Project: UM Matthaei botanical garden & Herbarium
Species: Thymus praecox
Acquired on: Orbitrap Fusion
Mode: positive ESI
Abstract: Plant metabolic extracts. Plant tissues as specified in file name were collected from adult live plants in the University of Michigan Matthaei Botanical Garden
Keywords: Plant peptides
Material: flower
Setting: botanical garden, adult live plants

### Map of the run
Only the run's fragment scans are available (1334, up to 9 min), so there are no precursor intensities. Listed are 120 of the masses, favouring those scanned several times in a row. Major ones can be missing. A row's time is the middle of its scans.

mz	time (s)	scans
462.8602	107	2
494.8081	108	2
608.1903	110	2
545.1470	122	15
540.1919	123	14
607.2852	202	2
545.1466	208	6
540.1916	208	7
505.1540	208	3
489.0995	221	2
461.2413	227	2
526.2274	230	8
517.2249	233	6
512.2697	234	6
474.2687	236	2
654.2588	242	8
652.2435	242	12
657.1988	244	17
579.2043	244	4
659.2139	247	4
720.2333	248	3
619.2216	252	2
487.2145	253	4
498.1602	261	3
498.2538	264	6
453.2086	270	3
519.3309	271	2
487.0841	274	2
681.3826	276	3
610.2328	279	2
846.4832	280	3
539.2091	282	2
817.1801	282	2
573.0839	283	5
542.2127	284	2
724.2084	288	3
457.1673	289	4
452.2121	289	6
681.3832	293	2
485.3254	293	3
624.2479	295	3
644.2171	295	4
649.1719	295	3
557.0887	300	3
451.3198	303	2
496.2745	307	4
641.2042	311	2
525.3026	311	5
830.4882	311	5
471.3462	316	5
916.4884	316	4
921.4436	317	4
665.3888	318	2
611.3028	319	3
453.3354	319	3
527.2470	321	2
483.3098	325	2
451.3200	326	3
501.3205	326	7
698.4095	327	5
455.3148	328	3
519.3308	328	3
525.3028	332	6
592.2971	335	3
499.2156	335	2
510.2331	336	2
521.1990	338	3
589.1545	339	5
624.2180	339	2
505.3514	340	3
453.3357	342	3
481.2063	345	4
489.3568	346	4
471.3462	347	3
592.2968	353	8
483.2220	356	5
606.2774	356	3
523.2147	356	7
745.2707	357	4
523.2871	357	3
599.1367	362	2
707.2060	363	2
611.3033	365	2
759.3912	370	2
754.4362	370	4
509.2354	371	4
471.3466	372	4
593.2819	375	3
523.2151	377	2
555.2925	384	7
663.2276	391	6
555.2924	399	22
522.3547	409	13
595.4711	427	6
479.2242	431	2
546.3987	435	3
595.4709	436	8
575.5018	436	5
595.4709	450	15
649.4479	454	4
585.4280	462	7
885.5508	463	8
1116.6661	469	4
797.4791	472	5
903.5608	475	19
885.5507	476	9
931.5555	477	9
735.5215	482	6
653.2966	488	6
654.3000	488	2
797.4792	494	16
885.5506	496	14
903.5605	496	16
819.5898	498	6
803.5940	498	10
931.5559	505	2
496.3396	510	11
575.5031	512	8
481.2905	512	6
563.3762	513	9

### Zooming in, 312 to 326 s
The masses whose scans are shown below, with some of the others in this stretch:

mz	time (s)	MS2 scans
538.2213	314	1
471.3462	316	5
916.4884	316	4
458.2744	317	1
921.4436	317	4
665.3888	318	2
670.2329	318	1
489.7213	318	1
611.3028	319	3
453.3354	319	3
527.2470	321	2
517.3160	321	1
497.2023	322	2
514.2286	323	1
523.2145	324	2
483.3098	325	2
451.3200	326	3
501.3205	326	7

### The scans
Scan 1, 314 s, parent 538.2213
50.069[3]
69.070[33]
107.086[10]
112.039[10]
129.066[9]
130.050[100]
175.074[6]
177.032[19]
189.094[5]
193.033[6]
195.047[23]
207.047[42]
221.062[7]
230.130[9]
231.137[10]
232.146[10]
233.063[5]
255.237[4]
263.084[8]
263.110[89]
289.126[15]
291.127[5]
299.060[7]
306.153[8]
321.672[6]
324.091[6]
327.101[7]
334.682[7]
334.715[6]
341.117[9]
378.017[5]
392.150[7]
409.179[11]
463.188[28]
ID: Likely formula C25H35N3O8S ([M+H]+, ion C25H36N3O8S+). Confidence 0.95. Likely class: Carboxylic acids and derivatives.
Peaks: 69.070: C5H9+; 107.086: C8H11+; 112.039: C5H6NO2+; 129.066: C5H9N2O2+; 130.050: C5H8NO3+; 175.074: C11H11O2+; 189.094: C9H17O2S+; 195.047: C10H11O2S+; 207.047: C11H11O2S+; 221.062: C12H13O2S+; 231.137: C15H19O2+; 232.146: C15H20O2+•; 233.063: C13H13O2S+; 263.084: C13H15N2O2S+; 263.110: C15H19O2S+; 289.126: C17H21O2S+; 291.127: C13H23O5S+; 324.091: C15H18NO5S+; 409.179: C20H29N2O5S+; 463.188: C23H31N2O6S+

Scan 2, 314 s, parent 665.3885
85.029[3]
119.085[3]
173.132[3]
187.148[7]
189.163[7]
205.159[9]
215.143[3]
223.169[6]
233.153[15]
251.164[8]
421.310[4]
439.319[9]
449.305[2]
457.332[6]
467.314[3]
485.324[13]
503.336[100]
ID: Likely formula C36H56O11 ([M+H]+, ion C36H57O11+). Confidence 0.96. Likely class: Prenol lipids.
Peaks: 187.148: C14H19+; 189.163: C14H21+; 205.159: C14H21O+; 223.169: C14H23O2+; 233.153: C15H21O2+; 251.164: C15H23O3+; 439.319: C29H43O3+; 457.332: C29H45O4+; 485.324: C30H45O5+; 503.336: C30H47O6+

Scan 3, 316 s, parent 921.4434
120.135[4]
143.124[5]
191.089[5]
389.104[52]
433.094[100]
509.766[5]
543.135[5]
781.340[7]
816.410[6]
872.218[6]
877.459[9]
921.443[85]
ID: Best ion formula, uncertain: C45H70NaO18+. Confidence 0.65.
Peaks: 389.104: C14H22NaO11+; 433.094: C15H22NaO13+; 543.135: C23H27O15+; 877.459: C44H70NaO16+; 921.443: precursor

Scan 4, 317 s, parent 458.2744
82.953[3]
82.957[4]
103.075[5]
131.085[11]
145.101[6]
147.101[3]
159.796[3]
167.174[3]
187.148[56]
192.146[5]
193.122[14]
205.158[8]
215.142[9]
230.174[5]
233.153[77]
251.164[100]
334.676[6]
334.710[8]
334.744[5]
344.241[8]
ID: Best ion formula, uncertain: C23H40NO8+. Confidence 0.87. Likely class: Prenol lipids.
Peaks: 103.075: C5H11O2+; 131.085: C10H11+; 145.101: C11H13+; 187.148: C14H19+; 193.122: C12H17O2+; 205.158: C14H21O+; 215.142: C15H19O+; 230.174: C12H24NO3+; 233.153: C15H21O2+; 251.164: C15H23O3+

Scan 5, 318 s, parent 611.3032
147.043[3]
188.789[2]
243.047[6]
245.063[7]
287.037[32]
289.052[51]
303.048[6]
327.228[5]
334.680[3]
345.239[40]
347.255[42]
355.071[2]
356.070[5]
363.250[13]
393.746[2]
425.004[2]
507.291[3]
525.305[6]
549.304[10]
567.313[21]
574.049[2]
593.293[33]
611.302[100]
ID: Likely formula C29H48O12 ([M+Na]+, ion C29H48NaO12+). Confidence 0.96. Likely class: Prenol lipids.
Peaks: 147.043: C9H7O2+; 243.047: C8H12NaO7+; 245.063: C8H14NaO7+; 287.037: C9H12NaO9+; 289.052: C9H14NaO9+; 327.228: C20H32NaO2+; 345.239: C20H34NaO3+; 347.255: C20H36NaO3+; 363.250: C20H36NaO4+; 507.291: C26H44NaO8+; 549.304: C28H46NaO9+; 567.313: C28H48NaO10+; 593.293: C29H46NaO11+; 611.302: precursor

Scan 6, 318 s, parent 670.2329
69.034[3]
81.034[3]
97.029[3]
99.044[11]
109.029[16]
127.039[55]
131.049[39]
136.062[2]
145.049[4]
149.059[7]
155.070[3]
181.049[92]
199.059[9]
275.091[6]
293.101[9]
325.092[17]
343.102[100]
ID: Best ion formula, uncertain: C30H40NO16+. Confidence 0.79.
Peaks: 99.044: C5H7O2+; 109.029: C6H5O2+; 127.039: C6H7O3+; 131.049: C9H7O+; 149.059: C9H9O2+; 181.049: C9H9O4+; 199.059: C9H11O5+; 275.091: C15H15O5+; 293.101: C15H17O6+; 325.092: C15H17O8+; 343.102: C15H19O9+

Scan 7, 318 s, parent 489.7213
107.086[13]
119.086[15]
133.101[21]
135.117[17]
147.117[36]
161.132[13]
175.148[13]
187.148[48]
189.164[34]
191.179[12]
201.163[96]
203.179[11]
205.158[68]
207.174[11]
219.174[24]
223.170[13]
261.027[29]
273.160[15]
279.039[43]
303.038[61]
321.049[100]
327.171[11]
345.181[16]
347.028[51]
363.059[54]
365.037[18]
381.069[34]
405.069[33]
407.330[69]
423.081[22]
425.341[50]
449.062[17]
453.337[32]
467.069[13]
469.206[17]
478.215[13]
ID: Low-mass fragments fit 161.132 C12H17+, 147.117 C11H15+, 135.117 C10H15+, 133.101 C10H13+, 119.086 C9H11+, 107.086 C8H11+.

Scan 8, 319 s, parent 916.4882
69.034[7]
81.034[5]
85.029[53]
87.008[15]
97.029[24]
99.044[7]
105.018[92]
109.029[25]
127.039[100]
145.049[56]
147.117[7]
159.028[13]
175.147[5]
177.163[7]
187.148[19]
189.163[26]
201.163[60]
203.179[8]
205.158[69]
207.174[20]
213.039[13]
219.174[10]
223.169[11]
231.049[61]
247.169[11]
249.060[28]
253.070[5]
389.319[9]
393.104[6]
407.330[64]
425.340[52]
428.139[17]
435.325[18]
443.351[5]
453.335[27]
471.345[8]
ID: Likely formula C45H70O18 ([M+NH4]+, ion C45H74NO18+). Confidence 0.99.
Peaks: 69.034: C4H5O+; 81.034: C5H5O+; 85.029: C4H5O2+; 87.008: C3H3O3+; 97.029: C5H5O2+; 99.044: C5H7O2+; 105.018: C3H5O4+; 109.029: C6H5O2+; 127.039: C6H7O3+; 145.049: C6H9O4+; 147.117: C11H15+; 159.028: C6H7O5+; 175.147: C13H19+; 177.163: C13H21+; 187.148: C14H19+; 189.163: C14H21+; 201.163: C15H21+; 203.179: C15H23+; 205.158: C14H21O+; 207.174: C14H23O+; 213.039: C9H9O6+; 219.174: C15H23O+; 223.169: C14H23O2+; 231.049: C9H11O7+; 247.169: C16H23O2+; 249.060: C9H13O8+; 253.070: C12H13O6+; 389.319: C29H41+; 407.330: C29H43O+; 425.340: C29H45O2+; 428.139: C15H26NO13+; 435.325: C30H43O2+; 443.351: C29H47O3+; 453.335: C30H45O3+; 471.345: C30H47O4+

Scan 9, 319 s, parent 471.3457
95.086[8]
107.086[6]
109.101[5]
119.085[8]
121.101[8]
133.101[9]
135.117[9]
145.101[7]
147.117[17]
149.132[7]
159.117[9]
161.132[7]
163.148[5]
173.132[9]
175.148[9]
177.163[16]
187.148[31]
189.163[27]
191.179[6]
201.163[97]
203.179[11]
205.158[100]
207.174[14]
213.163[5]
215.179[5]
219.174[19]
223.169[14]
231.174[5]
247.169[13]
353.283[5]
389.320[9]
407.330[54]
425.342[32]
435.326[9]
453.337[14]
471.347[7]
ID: Composition C30H47O4+; not identified further. Confidence 1.00. Likely class: Prenol lipids.
Peaks: 95.086: C7H11+; 107.086: C8H11+; 109.101: C8H13+; 119.085: C9H11+; 121.101: C9H13+; 133.101: C10H13+; 135.117: C10H15+; 145.101: C11H13+; 147.117: C11H15+; 149.132: C11H17+; 159.117: C12H15+; 161.132: C12H17+; 163.148: C12H19+; 173.132: C13H17+; 175.148: C13H19+; 177.163: C13H21+; 187.148: C14H19+; 189.163: C14H21+; 191.179: C14H23+; 201.163: C15H21+; 203.179: C15H23+; 205.158: C14H21O+; 207.174: C14H23O+; 213.163: C16H21+; 215.179: C16H23+; 219.174: C15H23O+; 223.169: C14H23O2+; 231.174: C16H23O+; 247.169: C16H23O2+; 353.283: C25H37O+; 389.320: C29H41+; 407.330: C29H43O+; 425.342: C29H45O2+; 435.326: C30H43O2+; 453.337: C30H45O3+; 471.347: precursor

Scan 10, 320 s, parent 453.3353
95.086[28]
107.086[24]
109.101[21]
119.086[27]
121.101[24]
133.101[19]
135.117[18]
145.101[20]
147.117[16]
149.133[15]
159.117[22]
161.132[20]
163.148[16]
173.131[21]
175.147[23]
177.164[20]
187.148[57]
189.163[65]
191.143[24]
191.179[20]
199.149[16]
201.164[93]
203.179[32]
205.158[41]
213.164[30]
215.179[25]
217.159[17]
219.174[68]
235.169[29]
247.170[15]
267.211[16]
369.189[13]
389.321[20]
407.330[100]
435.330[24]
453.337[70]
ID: Composition C30H45O3+; not identified further. Confidence 1.00. Likely class: Prenol lipids.
Peaks: 95.086: C7H11+; 107.086: C8H11+; 109.101: C8H13+; 119.086: C9H11+; 121.101: C9H13+; 133.101: C10H13+; 135.117: C10H15+; 145.101: C11H13+; 147.117: C11H15+; 149.133: C11H17+; 159.117: C12H15+; 161.132: C12H17+; 163.148: C12H19+; 173.131: C13H17+; 175.147: C13H19+; 177.164: C13H21+; 187.148: C14H19+; 189.163: C14H21+; 191.143: C13H19O+; 191.179: C14H23+; 199.149: C15H19+; 201.164: C15H21+; 203.179: C15H23+; 205.158: C14H21O+; 213.164: C16H21+; 215.179: C16H23+; 217.159: C15H21O+; 219.174: C15H23O+; 235.169: C15H23O2+; 247.170: C16H23O2+; 267.211: C20H27+; 389.321: C29H41+; 407.330: C29H43O+; 453.337: precursor

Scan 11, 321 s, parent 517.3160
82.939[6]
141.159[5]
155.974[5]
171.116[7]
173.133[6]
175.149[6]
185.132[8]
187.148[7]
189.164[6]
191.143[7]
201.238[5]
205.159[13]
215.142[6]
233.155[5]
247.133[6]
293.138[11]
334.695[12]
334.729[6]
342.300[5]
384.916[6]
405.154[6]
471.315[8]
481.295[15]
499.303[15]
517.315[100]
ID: Composition C30H45O7+; not identified further. Confidence 0.99.
Peaks: 171.116: C13H15+; 173.133: C13H17+; 175.149: C13H19+; 185.132: C14H17+; 187.148: C14H19+; 189.164: C14H21+; 191.143: C13H19O+; 205.159: C14H21O+; 247.133: C15H19O3+; 293.138: C16H21O5+; 481.295: C30H41O5+; 499.303: C30H43O6+; 517.315: precursor

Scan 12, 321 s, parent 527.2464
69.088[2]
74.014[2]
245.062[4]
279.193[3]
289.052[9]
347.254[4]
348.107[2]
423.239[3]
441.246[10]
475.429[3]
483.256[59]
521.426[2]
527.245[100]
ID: Likely formula C24H40O11 ([M+Na]+, ion C24H40NaO11+). Confidence 0.74.
Peaks: 245.062: C8H14NaO7+; 279.193: C15H28NaO3+; 289.052: C9H14NaO9+; 347.254: C20H36NaO3+; 423.239: C23H35O7+; 441.246: C21H38NaO8+; 483.256: C23H40NaO9+; 527.245: precursor

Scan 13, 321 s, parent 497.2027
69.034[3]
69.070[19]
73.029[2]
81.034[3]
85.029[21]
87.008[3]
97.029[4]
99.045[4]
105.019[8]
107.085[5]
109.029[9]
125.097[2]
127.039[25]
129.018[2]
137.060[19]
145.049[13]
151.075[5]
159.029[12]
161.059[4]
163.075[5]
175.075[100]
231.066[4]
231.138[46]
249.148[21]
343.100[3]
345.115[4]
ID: Composition C24H33O11+; not identified further. Confidence 0.97.
Peaks: 69.070: C5H9+; 85.029: C4H5O2+; 97.029: C5H5O2+; 105.019: C3H5O4+; 107.085: C8H11+; 109.029: C6H5O2+; 127.039: C6H7O3+; 137.060: C8H9O2+; 145.049: C6H9O4+; 151.075: C9H11O2+; 159.029: C6H7O5+; 163.075: C10H11O2+; 175.075: C11H11O2+; 231.138: C15H19O2+; 249.148: C15H21O3+

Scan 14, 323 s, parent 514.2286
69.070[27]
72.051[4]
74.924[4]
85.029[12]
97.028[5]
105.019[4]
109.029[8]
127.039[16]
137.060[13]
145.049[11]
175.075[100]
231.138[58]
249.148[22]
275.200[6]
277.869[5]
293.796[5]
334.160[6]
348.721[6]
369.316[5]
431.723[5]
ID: Likely formula C24H32O11 ([M+NH4]+, ion C24H36NO11+). Confidence 0.96.
Peaks: 69.070: C5H9+; 85.029: C4H5O2+; 97.028: C5H5O2+; 105.019: C3H5O4+; 109.029: C6H5O2+; 127.039: C6H7O3+; 137.060: C8H9O2+; 145.049: C6H9O4+; 175.075: C11H11O2+; 231.138: C15H19O2+; 249.148: C15H21O3+; 275.200: C18H27O2+

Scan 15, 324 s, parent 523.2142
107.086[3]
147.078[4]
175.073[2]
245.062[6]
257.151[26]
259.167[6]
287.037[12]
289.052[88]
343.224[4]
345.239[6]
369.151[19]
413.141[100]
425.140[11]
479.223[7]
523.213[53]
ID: Likely formula C24H36O11 ([M+Na]+, ion C24H36NaO11+). Confidence 0.95.
Peaks: 245.062: C8H14NaO7+; 257.151: C15H22NaO2+; 259.167: C15H24NaO2+; 287.037: C9H12NaO9+; 289.052: C9H14NaO9+; 345.239: C20H34NaO3+; 369.151: C16H26NaO8+; 413.141: C17H26NaO10+; 425.140: C18H26NaO10+; 479.223: C23H36NaO9+; 523.213: precursor

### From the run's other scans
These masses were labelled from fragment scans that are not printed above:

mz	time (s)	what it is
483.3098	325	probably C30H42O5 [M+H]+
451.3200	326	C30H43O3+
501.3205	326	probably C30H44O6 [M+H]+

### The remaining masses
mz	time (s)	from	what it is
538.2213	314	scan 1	probably C25H35N3O8S [M+H]+
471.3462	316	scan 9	C30H47O4+
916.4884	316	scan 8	probably C45H70O18 [M+NH4]+
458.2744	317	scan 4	tentatively C23H40NO8+
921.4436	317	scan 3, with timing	probably [M+Na]+ of the molecule that gives 916.4884 (C45H70O18)
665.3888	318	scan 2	probably C36H56O11 [M+H]+
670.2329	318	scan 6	tentatively C30H40NO16+
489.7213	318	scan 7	no label
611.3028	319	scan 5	probably C29H48O12 [M+Na]+
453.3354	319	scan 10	C30H45O3+
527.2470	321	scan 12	probably C24H40O11 [M+Na]+
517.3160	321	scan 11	C30H45O7+
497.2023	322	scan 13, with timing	probably [M+H]+ of the molecule that gives 514.2286 (C24H32O11)
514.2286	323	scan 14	probably C24H32O11 [M+NH4]+
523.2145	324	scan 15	probably C24H36O11 [M+Na]+

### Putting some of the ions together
- At 316 s, 2 masses probably come from one molecule, C45H70O18: 916.4884 [M+NH4]+ and 921.4436 [M+Na]+.
- At 323 s, 2 masses probably come from one molecule, C24H32O11: 514.2286 [M+NH4]+ and 497.2023 [M+H]+.